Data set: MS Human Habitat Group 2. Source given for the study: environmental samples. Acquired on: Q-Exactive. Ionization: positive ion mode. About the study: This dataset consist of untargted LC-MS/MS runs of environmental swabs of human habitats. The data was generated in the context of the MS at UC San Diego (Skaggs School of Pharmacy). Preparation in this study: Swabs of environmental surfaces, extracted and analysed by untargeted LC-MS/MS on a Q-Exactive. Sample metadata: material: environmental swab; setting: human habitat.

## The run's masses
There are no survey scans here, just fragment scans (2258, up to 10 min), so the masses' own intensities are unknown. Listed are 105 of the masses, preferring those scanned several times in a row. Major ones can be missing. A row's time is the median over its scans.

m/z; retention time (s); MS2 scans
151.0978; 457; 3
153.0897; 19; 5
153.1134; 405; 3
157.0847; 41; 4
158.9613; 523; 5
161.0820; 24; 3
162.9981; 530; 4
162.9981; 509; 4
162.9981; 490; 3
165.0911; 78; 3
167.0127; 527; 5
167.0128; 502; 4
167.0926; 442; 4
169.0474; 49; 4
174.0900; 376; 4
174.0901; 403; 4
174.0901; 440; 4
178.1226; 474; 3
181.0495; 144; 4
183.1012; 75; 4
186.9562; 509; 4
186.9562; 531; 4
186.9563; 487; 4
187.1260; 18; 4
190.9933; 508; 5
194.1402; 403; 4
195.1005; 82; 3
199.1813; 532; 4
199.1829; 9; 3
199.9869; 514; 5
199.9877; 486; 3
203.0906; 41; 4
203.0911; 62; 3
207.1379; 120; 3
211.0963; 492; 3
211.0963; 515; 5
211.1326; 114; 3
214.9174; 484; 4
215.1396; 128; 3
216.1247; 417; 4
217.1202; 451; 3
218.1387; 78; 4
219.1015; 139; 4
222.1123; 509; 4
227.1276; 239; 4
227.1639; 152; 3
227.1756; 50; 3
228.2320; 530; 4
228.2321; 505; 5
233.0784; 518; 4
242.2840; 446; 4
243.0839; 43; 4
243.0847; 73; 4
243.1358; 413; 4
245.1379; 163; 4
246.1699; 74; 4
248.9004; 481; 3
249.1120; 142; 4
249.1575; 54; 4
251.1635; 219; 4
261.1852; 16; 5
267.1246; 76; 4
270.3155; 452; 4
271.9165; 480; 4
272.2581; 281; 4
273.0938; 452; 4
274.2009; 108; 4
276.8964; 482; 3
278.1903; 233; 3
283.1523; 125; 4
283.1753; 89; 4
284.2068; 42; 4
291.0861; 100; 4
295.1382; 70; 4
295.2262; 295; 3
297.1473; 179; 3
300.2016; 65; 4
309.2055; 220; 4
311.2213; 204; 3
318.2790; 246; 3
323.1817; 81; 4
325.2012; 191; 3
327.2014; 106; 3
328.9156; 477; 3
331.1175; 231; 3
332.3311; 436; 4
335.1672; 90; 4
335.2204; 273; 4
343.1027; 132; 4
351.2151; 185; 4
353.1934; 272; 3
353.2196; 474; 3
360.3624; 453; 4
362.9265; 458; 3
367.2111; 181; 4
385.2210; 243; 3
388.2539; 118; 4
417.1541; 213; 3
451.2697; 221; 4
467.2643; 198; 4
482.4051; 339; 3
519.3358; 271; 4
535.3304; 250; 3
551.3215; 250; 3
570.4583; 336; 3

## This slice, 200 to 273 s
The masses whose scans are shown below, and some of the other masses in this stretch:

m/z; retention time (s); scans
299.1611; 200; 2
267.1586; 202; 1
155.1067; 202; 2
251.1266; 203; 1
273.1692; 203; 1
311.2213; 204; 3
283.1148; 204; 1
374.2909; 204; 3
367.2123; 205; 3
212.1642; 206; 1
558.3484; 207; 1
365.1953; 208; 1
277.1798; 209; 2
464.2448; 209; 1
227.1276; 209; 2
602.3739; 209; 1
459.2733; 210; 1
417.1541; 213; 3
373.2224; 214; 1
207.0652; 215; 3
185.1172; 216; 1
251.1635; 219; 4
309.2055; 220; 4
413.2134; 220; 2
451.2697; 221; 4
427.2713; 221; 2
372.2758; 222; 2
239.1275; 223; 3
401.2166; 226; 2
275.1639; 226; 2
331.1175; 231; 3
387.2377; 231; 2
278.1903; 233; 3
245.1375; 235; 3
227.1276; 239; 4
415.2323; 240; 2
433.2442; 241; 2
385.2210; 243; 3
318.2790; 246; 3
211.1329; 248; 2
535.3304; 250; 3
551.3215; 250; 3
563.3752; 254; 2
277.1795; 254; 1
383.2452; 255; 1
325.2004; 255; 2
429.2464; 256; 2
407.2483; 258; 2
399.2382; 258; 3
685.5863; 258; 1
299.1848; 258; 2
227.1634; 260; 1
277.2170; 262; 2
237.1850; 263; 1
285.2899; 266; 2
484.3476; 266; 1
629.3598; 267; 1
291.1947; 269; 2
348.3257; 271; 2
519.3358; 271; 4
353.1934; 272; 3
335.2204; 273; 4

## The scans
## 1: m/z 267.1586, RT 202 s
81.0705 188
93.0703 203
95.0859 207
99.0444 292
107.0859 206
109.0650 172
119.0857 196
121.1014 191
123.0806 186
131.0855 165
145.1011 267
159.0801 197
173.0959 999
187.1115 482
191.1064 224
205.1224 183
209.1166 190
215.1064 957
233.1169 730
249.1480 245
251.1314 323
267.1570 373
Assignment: Ion formula C15H23O4+; adduct and structure open. Confidence 0.99.
Fragment ions: 81.0705: C6H9+; 93.0703: C7H9+; 95.0859: C7H11+; 99.0444: C5H7O2+; 107.0859: C8H11+; 109.0650: C7H9O+; 119.0857: C9H11+; 121.1014: C9H13+; 131.0855: C10H11+; 145.1011: C11H13+; 173.0959: C12H13O+; 187.1115: C13H15O+; 191.1064: C12H15O2+ loss of C3H8O2; 205.1224: C13H17O2+ loss of C2H6O2; 209.1166: C12H17O3+ loss of C3H6O; 215.1064: C14H15O2+; 233.1169: C14H17O3+; 249.1480: C15H21O3+ loss of H2O; 267.1570: C15H23O4+ (precursor)

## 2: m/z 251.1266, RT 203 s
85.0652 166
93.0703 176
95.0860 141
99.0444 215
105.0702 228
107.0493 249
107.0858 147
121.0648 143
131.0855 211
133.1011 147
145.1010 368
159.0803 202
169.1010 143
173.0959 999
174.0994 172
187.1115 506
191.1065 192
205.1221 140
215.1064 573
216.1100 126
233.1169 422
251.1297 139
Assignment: Ion formula C14H19O4+; adduct and structure open. Confidence 1.00.
Fragment ions: 85.0652: C5H9O+; 93.0703: C7H9+; 95.0860: C7H11+; 99.0444: C5H7O2+; 105.0702: C8H9+; 107.0493: C7H7O+; 107.0858: C8H11+; 121.0648: C8H9O+; 131.0855: C10H11+; 133.1011: C10H13+; 145.1010: C11H13+; 159.0803: C11H11O+ loss of C3H8O3; 169.1010: C13H13+; 173.0959: C12H13O+ loss of C2H6O3; 187.1115: C13H15O+ loss of CH2O2 + H2O; 191.1065: C12H15O2+ loss of C2H4O2; 205.1221: C13H17O2+ loss of CH2O2; 215.1064: C14H15O2+ loss of 2 H2O; 233.1169: C14H17O3+ loss of H2O; 251.1297: C14H19O4+ (precursor)

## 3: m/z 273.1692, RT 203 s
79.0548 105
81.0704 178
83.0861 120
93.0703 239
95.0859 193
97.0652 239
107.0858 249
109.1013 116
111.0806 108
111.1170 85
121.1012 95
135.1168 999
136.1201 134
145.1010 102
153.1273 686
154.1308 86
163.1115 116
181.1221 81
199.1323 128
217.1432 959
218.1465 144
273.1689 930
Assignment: Ion C14H25O5+, likely [M+H]+ of C14H24O5; structure open. Confidence 0.85.
Fragment ions: 79.0548: C6H7+; 81.0704: C6H9+; 83.0861: C6H11+; 93.0703: C7H9+; 95.0859: C7H11+; 97.0652: C6H9O+; 107.0858: C8H11+; 109.1013: C8H13+; 111.0806: C7H11O+; 111.1170: C8H15+; 121.1012: C9H13+; 135.1168: C10H15+; 145.1010: C11H13+; 153.1273: C10H17O+; 163.1115: C11H15O+; 181.1221: C11H17O2+ loss of C3H8O3; 199.1323: C11H19O3+ loss of C3H6O2; 217.1432: C11H21O4+ loss of C3H4O; 273.1689: C14H25O5+ (precursor)

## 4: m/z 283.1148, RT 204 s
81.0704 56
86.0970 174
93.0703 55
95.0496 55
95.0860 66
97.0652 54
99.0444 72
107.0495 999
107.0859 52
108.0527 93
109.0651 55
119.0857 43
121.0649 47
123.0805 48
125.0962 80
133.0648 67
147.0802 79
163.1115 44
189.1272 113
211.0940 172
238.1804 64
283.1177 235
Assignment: Fragments with one fitting formula: 109.0651 C7H9O+, 107.0859 C8H11+, 107.0495 C7H7O+, 99.0444 C5H7O2+, 97.0652 C6H9O+, 95.0860 C7H11+, 95.0496 C6H7O+, 93.0703 C7H9+, 81.0704 C6H9+. Formula: undetermined. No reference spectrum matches.

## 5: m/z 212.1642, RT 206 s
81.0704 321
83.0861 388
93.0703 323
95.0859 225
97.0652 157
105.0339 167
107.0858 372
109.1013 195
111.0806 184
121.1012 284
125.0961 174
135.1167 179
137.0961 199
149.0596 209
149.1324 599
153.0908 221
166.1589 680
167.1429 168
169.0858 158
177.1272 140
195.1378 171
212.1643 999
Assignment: Ion formula C12H22NO2+; adduct and structure open. Confidence 1.00.
Fragment ions: 81.0704: C6H9+; 83.0861: C6H11+; 93.0703: C7H9+; 95.0859: C7H11+; 97.0652: C6H9O+; 105.0339: C7H5O+; 107.0858: C8H11+; 109.1013: C8H13+; 111.0806: C7H11O+; 121.1012: C9H13+ loss of C3H9NO2; 135.1167: C10H15+ loss of C2H7NO2; 137.0961: C9H13O+ loss of C3H9NO; 149.1324: C11H17+ loss of CH5NO2; 153.0908: C9H13O2+ loss of C3H9N; 166.1589: C11H20N+ loss of CH2O2; 167.1429: C11H19O+ loss of CH3NO; 177.1272: C12H17O+ loss of H2O + NH3; 195.1378: C12H19O2+ loss of NH3; 212.1643: C12H22NO2+ (precursor)

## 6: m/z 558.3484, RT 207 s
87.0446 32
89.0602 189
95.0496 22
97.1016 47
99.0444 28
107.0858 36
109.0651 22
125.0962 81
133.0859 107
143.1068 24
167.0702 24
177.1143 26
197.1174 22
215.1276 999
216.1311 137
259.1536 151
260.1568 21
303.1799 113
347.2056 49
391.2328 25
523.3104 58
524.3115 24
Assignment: Ion C25H52NO12+, likely [M+NH4]+ of C25H48O12; structure open. Confidence 0.93.
Ranked candidates for C25H48O12 [M+NH4]+: O=C(O)CCCCCCCC(=O)OCCOCCOCCOCCOCCOCCOCCOCCO (in silico) 9%; O=C(CCCCCCCC(=O)OCCOCCOCCOCCO)OCCOCCOCCOCCO (in silico) 4%; none of these 87%
Fragment ions: 89.0602: C4H9O2+; 97.1016: C7H13+; 133.0859: C6H13O3+; 215.1276: C11H19O4+; 259.1536: C13H23O5+; 303.1799: C15H27O6+; 523.3104: C25H47O11+ loss of H2O + NH3

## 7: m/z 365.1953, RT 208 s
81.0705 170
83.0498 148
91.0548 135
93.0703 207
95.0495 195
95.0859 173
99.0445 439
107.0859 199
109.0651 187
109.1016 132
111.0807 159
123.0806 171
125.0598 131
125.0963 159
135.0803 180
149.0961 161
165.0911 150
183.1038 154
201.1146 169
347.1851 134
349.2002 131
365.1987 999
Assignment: Best formula C20H28O6 as [M+H]+; not identified further.
Fragment ions: 81.0705: C6H9+; 83.0498: C5H7O+; 91.0548: C7H7+; 93.0703: C7H9+; 95.0495: C6H7O+; 95.0859: C7H11+; 99.0445: C5H7O2+; 107.0859: C8H11+; 109.0651: C7H9O+; 109.1016: C8H13+; 111.0807: C7H11O+; 125.0598: C7H9O2+; 149.0961: C10H13O+; 165.0911: C10H13O2+; 347.1851: C20H27O5+ loss of H2O; 365.1987: C20H29O6+ (precursor)

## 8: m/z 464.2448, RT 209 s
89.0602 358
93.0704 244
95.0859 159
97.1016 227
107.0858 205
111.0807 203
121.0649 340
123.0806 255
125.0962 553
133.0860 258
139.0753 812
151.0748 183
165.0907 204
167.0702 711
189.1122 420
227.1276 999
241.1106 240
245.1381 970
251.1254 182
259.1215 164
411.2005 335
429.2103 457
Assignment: Ion formula C21H38NO10+; adduct and structure open. Confidence 0.99.
Fragment ions: 89.0602: C4H9O2+; 93.0704: C7H9+; 95.0859: C7H11+; 97.1016: C7H13+; 107.0858: C8H11+; 111.0807: C7H11O+; 121.0649: C8H9O+; 133.0860: C6H13O3+; 139.0753: C8H11O2+; 151.0748: C9H11O2+; 165.0907: C10H13O2+; 167.0702: C9H11O3+; 189.1122: C9H17O4+; 227.1276: C12H19O4+; 241.1106: C15H15NO2+•; 245.1381: C12H21O5+; 411.2005: C21H31O8+ loss of 2 H2O + NH3; 429.2103: C21H33O9+ loss of H2O + NH3

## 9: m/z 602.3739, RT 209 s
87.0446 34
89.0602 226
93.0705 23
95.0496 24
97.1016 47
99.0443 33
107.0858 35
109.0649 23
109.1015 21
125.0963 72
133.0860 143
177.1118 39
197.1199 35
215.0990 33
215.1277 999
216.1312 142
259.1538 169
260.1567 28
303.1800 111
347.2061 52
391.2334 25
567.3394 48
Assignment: Ion C27H56NO13+, likely [M+NH4]+ of C27H52O13; structure open. Confidence 0.96.
Ranked candidates for C27H52O13 [M+NH4]+: O=C(O)CCCCCCCC(=O)OCCOCCOCCOCCOCCOCCOCCOCCOCCO (in silico) 15%; O=C(CCCCCCCC(=O)OCCOCCOCCOCCOCCO)OCCOCCOCCOCCO (in silico) 7%; none of these 78%
Fragment ions: 89.0602: C4H9O2+; 97.1016: C7H13+; 133.0860: C6H13O3+; 215.1277: C11H19O4+; 259.1538: C13H23O5+; 303.1800: C15H27O6+; 567.3394: C27H51O12+ loss of H2O + NH3

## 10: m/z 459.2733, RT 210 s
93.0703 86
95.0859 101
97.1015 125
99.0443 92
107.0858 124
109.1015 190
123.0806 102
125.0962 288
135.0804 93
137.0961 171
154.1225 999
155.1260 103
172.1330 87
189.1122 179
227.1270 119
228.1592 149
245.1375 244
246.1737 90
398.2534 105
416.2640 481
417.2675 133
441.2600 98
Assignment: Ion C22H39N2O8+, likely [M+H]+ of C22H38N2O8; structure open. Confidence 0.93.
Fragment ions: 93.0703: C7H9+; 95.0859: C7H11+; 97.1015: C7H13+; 99.0443: C5H7O2+; 107.0858: C8H11+; 109.1015: C8H13+; 137.0961: C9H13O+; 154.1225: C9H16NO+; 172.1330: C9H18NO2+; 189.1122: C9H17O4+; 227.1270: C12H19O4+; 228.1592: C12H22NO3+; 245.1375: C12H21O5+; 398.2534: C21H36NO6+ loss of CH3NO2; 416.2640: C21H38NO7+ loss of HNCO; 441.2600: C22H37N2O7+ loss of H2O

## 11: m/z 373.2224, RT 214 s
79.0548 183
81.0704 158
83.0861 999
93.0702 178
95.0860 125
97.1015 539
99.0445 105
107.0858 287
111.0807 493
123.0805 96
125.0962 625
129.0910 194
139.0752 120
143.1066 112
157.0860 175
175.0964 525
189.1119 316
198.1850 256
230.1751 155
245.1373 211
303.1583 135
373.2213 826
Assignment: Ion formula C19H33O7+; adduct and structure open. Another ion of the same compound would help confirm this. Confidence 0.94.
Fragment ions: 79.0548: C6H7+; 81.0704: C6H9+; 83.0861: C6H11+; 93.0702: C7H9+; 95.0860: C7H11+; 97.1015: C7H13+; 99.0445: C5H7O2+; 107.0858: C8H11+; 111.0807: C7H11O+; 129.0910: C7H13O2+; 139.0752: C8H11O2+; 143.1066: C8H15O2+; 157.0860: C8H13O3+; 175.0964: C8H15O4+; 189.1119: C9H17O4+; 245.1373: C12H21O5+; 303.1583: C18H23O4+; 373.2213: C19H33O7+ (precursor)

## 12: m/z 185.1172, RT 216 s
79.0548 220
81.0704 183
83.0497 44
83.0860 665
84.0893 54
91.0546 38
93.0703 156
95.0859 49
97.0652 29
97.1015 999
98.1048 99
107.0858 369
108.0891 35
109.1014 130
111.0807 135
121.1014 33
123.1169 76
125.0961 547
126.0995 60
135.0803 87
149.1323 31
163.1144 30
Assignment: Tentatively COC(=O)CCCCCCCC(=O)O (C10H18O4, [M+H-H2O]+). Confidence 0.59.
Ranked candidates for C10H18O4 [M+H-H2O]+: COC(=O)CCCCCCCC(=O)O 59%; Sebacic acid, O=C(O)CCCCCCCCC(=O)O 6%; none of these 35%
Fragment ions: 79.0548: C6H7+; 81.0704: C6H9+; 83.0497: C5H7O+; 83.0860: C6H11+; 93.0703: C7H9+ loss of C3H8O3; 95.0859: C7H11+ loss of C3H6O3; 97.1015: C7H13+ loss of C3H4O3; 107.0858: C8H11+ loss of C2H6O3; 109.1014: C8H13+ loss of C2H4O3; 111.0807: C7H11O+ loss of C3H6O2; 123.1169: C9H15+ loss of CH2O3

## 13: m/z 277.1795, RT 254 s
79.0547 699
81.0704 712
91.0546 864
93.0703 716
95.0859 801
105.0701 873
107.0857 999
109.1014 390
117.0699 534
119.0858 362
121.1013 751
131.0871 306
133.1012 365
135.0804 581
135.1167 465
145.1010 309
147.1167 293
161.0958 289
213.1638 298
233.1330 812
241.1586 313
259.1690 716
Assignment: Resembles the [M+H]+ spectrum of 8-[3-oxo-2-[(E)-pent-2-enyl]cyclopenten-1-yl]octanoic acid (CCC=CCC1=C(CCCCCCCC(=O)O)CCC1=O, m/z 293.2111); the precursor differs by -CH4. (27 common, 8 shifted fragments) So [M+H]+ of C17H24O3. The scaffold is a hypothesis.
Fragment ions: 79.0547: C6H7+; 81.0704: C6H9+; 91.0546: C7H7+; 93.0703: C7H9+; 95.0859: C7H11+; 105.0701: C8H9+; 107.0857: C8H11+; 109.1014: C8H13+; 117.0699: C9H9+; 119.0858: C9H11+; 121.1013: C9H13+; 133.1012: C10H13+; 135.1167: C10H15+; 145.1010: C11H13+; 147.1167: C11H15+; 161.0958: C11H13O+; 241.1586: C17H21O+ loss of 2 H2O; 259.1690: C17H23O2+ loss of H2O

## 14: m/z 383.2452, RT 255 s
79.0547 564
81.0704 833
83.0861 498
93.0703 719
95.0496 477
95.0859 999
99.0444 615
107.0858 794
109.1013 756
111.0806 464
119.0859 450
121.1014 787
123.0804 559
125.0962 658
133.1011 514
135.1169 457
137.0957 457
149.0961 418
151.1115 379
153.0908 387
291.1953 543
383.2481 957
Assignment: Fragments with one fitting formula: 135.1169 C10H15+, 133.1011 C10H13+, 121.1014 C9H13+, 119.0859 C9H11+, 109.1013 C8H13+, 107.0858 C8H11+, 99.0444 C5H7O2+, 95.0859 C7H11+, 95.0496 C6H7O+, 93.0703 C7H9+, 83.0861 C6H11+, 81.0704 C6H9+, 79.0547 C6H7+. Formula: undetermined. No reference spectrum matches.

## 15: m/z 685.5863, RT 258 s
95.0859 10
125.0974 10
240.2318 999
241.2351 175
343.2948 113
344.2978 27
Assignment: Ion formula C38H77N4O6+; adduct and structure open. Confidence 0.97.
Fragment ions: 240.2318: C15H30NO+; 343.2948: C19H39N2O3+

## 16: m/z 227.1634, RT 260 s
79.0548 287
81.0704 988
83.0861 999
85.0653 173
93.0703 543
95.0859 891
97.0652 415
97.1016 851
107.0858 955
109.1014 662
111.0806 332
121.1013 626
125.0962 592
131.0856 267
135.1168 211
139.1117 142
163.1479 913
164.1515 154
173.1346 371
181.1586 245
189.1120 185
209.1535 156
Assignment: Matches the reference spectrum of Brassylic acid. Formula C13H24O4, ion [M+H-H2O]+, structure O=C(O)CCCCCCCCCCCC(=O)O. The spectrum does not place double bonds or branches. Compound class: Fatty Acyls.
Fragment ions: 79.0548: C6H7+; 81.0704: C6H9+; 83.0861: C6H11+; 85.0653: C5H9O+; 93.0703: C7H9+; 95.0859: C7H11+; 97.0652: C6H9O+; 97.1016: C7H13+; 107.0858: C8H11+; 109.1014: C8H13+; 111.0806: C7H11O+; 121.1013: C9H13+; 131.0856: C10H11+; 135.1168: C10H15+ loss of C3H8O3; 139.1117: C9H15O+ loss of C4H8O2; 163.1479: C12H19+ loss of CH2O2 + H2O; 181.1586: C12H21O+ loss of CH2O2; 209.1535: C13H21O2+ loss of H2O

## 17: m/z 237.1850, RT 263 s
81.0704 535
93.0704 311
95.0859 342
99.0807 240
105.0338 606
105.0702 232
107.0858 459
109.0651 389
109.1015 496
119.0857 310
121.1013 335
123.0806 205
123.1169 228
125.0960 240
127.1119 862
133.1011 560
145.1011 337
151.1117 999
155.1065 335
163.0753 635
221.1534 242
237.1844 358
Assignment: Ion C15H25O2+, likely [M+H]+ of C15H24O2; structure open. Confidence 0.98.
Fragment ions: 81.0704: C6H9+; 93.0704: C7H9+; 95.0859: C7H11+; 99.0807: C6H11O+; 105.0338: C7H5O+; 105.0702: C8H9+; 107.0858: C8H11+; 109.0651: C7H9O+; 109.1015: C8H13+; 119.0857: C9H11+; 121.1013: C9H13+; 123.1169: C9H15+; 127.1119: C8H15O+; 133.1011: C10H13+; 151.1117: C10H15O+ loss of C5H10O; 155.1065: C9H15O2+ loss of C6H10; 221.1534: C14H21O2+ loss of CH4; 237.1844: C15H25O2+ (precursor)

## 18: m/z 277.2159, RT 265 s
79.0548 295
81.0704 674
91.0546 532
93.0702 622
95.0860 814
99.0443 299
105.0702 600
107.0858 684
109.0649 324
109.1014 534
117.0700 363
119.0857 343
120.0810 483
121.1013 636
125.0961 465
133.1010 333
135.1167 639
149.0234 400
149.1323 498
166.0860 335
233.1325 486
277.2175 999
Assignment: Formula only (level 4): ion C18H29O2+; adduct uncertain.
Fragment ions: 79.0548: C6H7+; 81.0704: C6H9+; 91.0546: C7H7+; 93.0702: C7H9+; 95.0860: C7H11+; 99.0443: C5H7O2+; 105.0702: C8H9+; 107.0858: C8H11+; 109.0649: C7H9O+; 109.1014: C8H13+; 117.0700: C9H9+; 119.0857: C9H11+; 121.1013: C9H13+; 133.1010: C10H13+; 135.1167: C10H15+; 149.1323: C11H17+; 277.2175: C18H29O2+ (precursor)

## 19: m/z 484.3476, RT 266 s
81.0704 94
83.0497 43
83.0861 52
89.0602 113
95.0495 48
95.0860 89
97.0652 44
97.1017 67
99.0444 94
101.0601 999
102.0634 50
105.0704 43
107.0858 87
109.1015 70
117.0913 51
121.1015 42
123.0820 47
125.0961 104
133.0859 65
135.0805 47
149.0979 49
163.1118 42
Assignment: Ranked ion formulas (unconfirmed): C23H50NO9+, score 0.51; C27H50NO4S+, score 0.08. Top candidate: [M+NH4]+ of C23H46O9. If C23H50NO9+: fragment formulas: 163.1118 C11H15O+, 133.0859 C6H13O3+, 121.1015 C9H13+, 117.0913 C6H13O2+, 109.1015 C8H13+, 107.0858 C8H11+, 105.0704 C8H9+, 101.0601 C5H9O2+, 99.0444 C5H7O2+, 97.1017 C7H13+, 97.0652 C6H9O+, 95.0860 C7H11+, 95.0495 C6H7O+, 89.0602 C4H9O2+, 83.0861 C6H11+, 83.0497 C5H7O+, 81.0704 C6H9+. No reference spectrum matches.

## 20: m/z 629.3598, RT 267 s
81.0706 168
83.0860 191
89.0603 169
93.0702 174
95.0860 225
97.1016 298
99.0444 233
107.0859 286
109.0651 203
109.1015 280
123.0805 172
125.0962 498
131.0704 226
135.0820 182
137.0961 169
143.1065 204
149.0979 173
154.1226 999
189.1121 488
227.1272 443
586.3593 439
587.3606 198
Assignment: Fragments with one fitting formula: 109.1015 C8H13+, 109.0651 C7H9O+, 107.0859 C8H11+, 99.0444 C5H7O2+, 97.1016 C7H13+, 95.0860 C7H11+, 93.0702 C7H9+, 89.0603 C4H9O2+, 83.0860 C6H11+, 81.0706 C6H9+. Possible markers: 89.0603 (polyethylene glycol unit). Formula: undetermined. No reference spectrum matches.

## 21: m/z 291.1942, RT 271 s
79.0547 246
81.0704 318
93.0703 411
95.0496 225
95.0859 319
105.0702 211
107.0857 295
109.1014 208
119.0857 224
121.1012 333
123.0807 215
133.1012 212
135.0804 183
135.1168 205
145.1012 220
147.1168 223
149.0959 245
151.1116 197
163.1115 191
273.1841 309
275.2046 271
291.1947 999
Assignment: Ion formula C18H27O3+; adduct and structure open. Confidence 1.00.
Fragment ions: 79.0547: C6H7+; 81.0704: C6H9+; 93.0703: C7H9+; 95.0496: C6H7O+; 95.0859: C7H11+; 105.0702: C8H9+; 107.0857: C8H11+; 109.1014: C8H13+; 119.0857: C9H11+; 121.1012: C9H13+; 133.1012: C10H13+; 135.1168: C10H15+; 145.1012: C11H13+; 147.1168: C11H15+; 149.0959: C10H13O+; 151.1116: C10H15O+; 163.1115: C11H15O+; 273.1841: C18H25O2+ loss of H2O; 291.1947: C18H27O3+ (precursor)

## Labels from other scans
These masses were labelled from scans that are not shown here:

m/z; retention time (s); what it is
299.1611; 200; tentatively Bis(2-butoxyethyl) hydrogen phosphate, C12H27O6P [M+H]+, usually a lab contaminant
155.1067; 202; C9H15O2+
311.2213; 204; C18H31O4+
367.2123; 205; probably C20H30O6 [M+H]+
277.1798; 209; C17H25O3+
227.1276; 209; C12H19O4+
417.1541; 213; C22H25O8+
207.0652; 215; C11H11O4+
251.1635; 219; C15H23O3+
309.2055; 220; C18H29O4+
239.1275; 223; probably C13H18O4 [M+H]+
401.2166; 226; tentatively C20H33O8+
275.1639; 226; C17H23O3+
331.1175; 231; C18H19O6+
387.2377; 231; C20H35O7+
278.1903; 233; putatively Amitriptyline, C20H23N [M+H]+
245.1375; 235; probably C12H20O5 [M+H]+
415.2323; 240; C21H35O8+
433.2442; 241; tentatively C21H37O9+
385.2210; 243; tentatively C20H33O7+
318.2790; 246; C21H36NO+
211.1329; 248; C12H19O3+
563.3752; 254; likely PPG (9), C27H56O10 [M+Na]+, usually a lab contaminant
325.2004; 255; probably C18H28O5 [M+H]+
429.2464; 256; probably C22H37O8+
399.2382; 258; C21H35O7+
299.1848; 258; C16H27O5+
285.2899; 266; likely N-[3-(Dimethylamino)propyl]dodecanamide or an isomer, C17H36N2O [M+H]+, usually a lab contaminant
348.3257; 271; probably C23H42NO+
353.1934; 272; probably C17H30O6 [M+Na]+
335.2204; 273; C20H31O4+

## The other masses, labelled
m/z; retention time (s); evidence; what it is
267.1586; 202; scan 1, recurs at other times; C15H23O4+ (perhaps background, or a peak's tail)
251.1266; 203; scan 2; C14H19O4+
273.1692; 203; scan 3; probably C14H24O5 [M+H]+
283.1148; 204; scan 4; no label
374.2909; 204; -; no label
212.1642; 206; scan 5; C12H22NO2+
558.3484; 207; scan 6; probably C25H48O12 [M+NH4]+
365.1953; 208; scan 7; probably C20H28O6 [M+H]+
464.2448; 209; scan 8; C21H38NO10+
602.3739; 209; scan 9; probably C27H52O13 [M+NH4]+
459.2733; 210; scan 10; probably C22H38N2O8 [M+H]+
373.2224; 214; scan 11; probably C19H33O7+
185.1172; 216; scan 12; tentatively COC(=O)CCCCCCCC(=O)O, C10H18O4 [M+H-H2O]+
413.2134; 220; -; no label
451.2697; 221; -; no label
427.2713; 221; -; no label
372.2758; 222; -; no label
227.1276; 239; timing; probably [M+H-H2O]+ of the molecule that gives 245.1375 (C12H20O5)
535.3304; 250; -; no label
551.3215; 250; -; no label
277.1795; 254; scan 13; probably C17H24O3 [M+H]+
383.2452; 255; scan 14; no label
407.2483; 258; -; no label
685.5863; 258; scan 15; C38H77N4O6+
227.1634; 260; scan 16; putatively Brassylic acid or an isomer, C13H24O4 [M+H-H2O]+, usually a lab contaminant
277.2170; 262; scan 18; C18H29O2+
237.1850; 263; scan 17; probably C15H24O2 [M+H]+
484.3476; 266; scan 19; no label
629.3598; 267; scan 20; no label
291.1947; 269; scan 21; C18H27O3+
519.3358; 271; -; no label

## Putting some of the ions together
- At 235 s, 2 masses probably come from one molecule, C12H20O5: 245.1375 [M+H]+ and 227.1276 [M+H-H2O]+.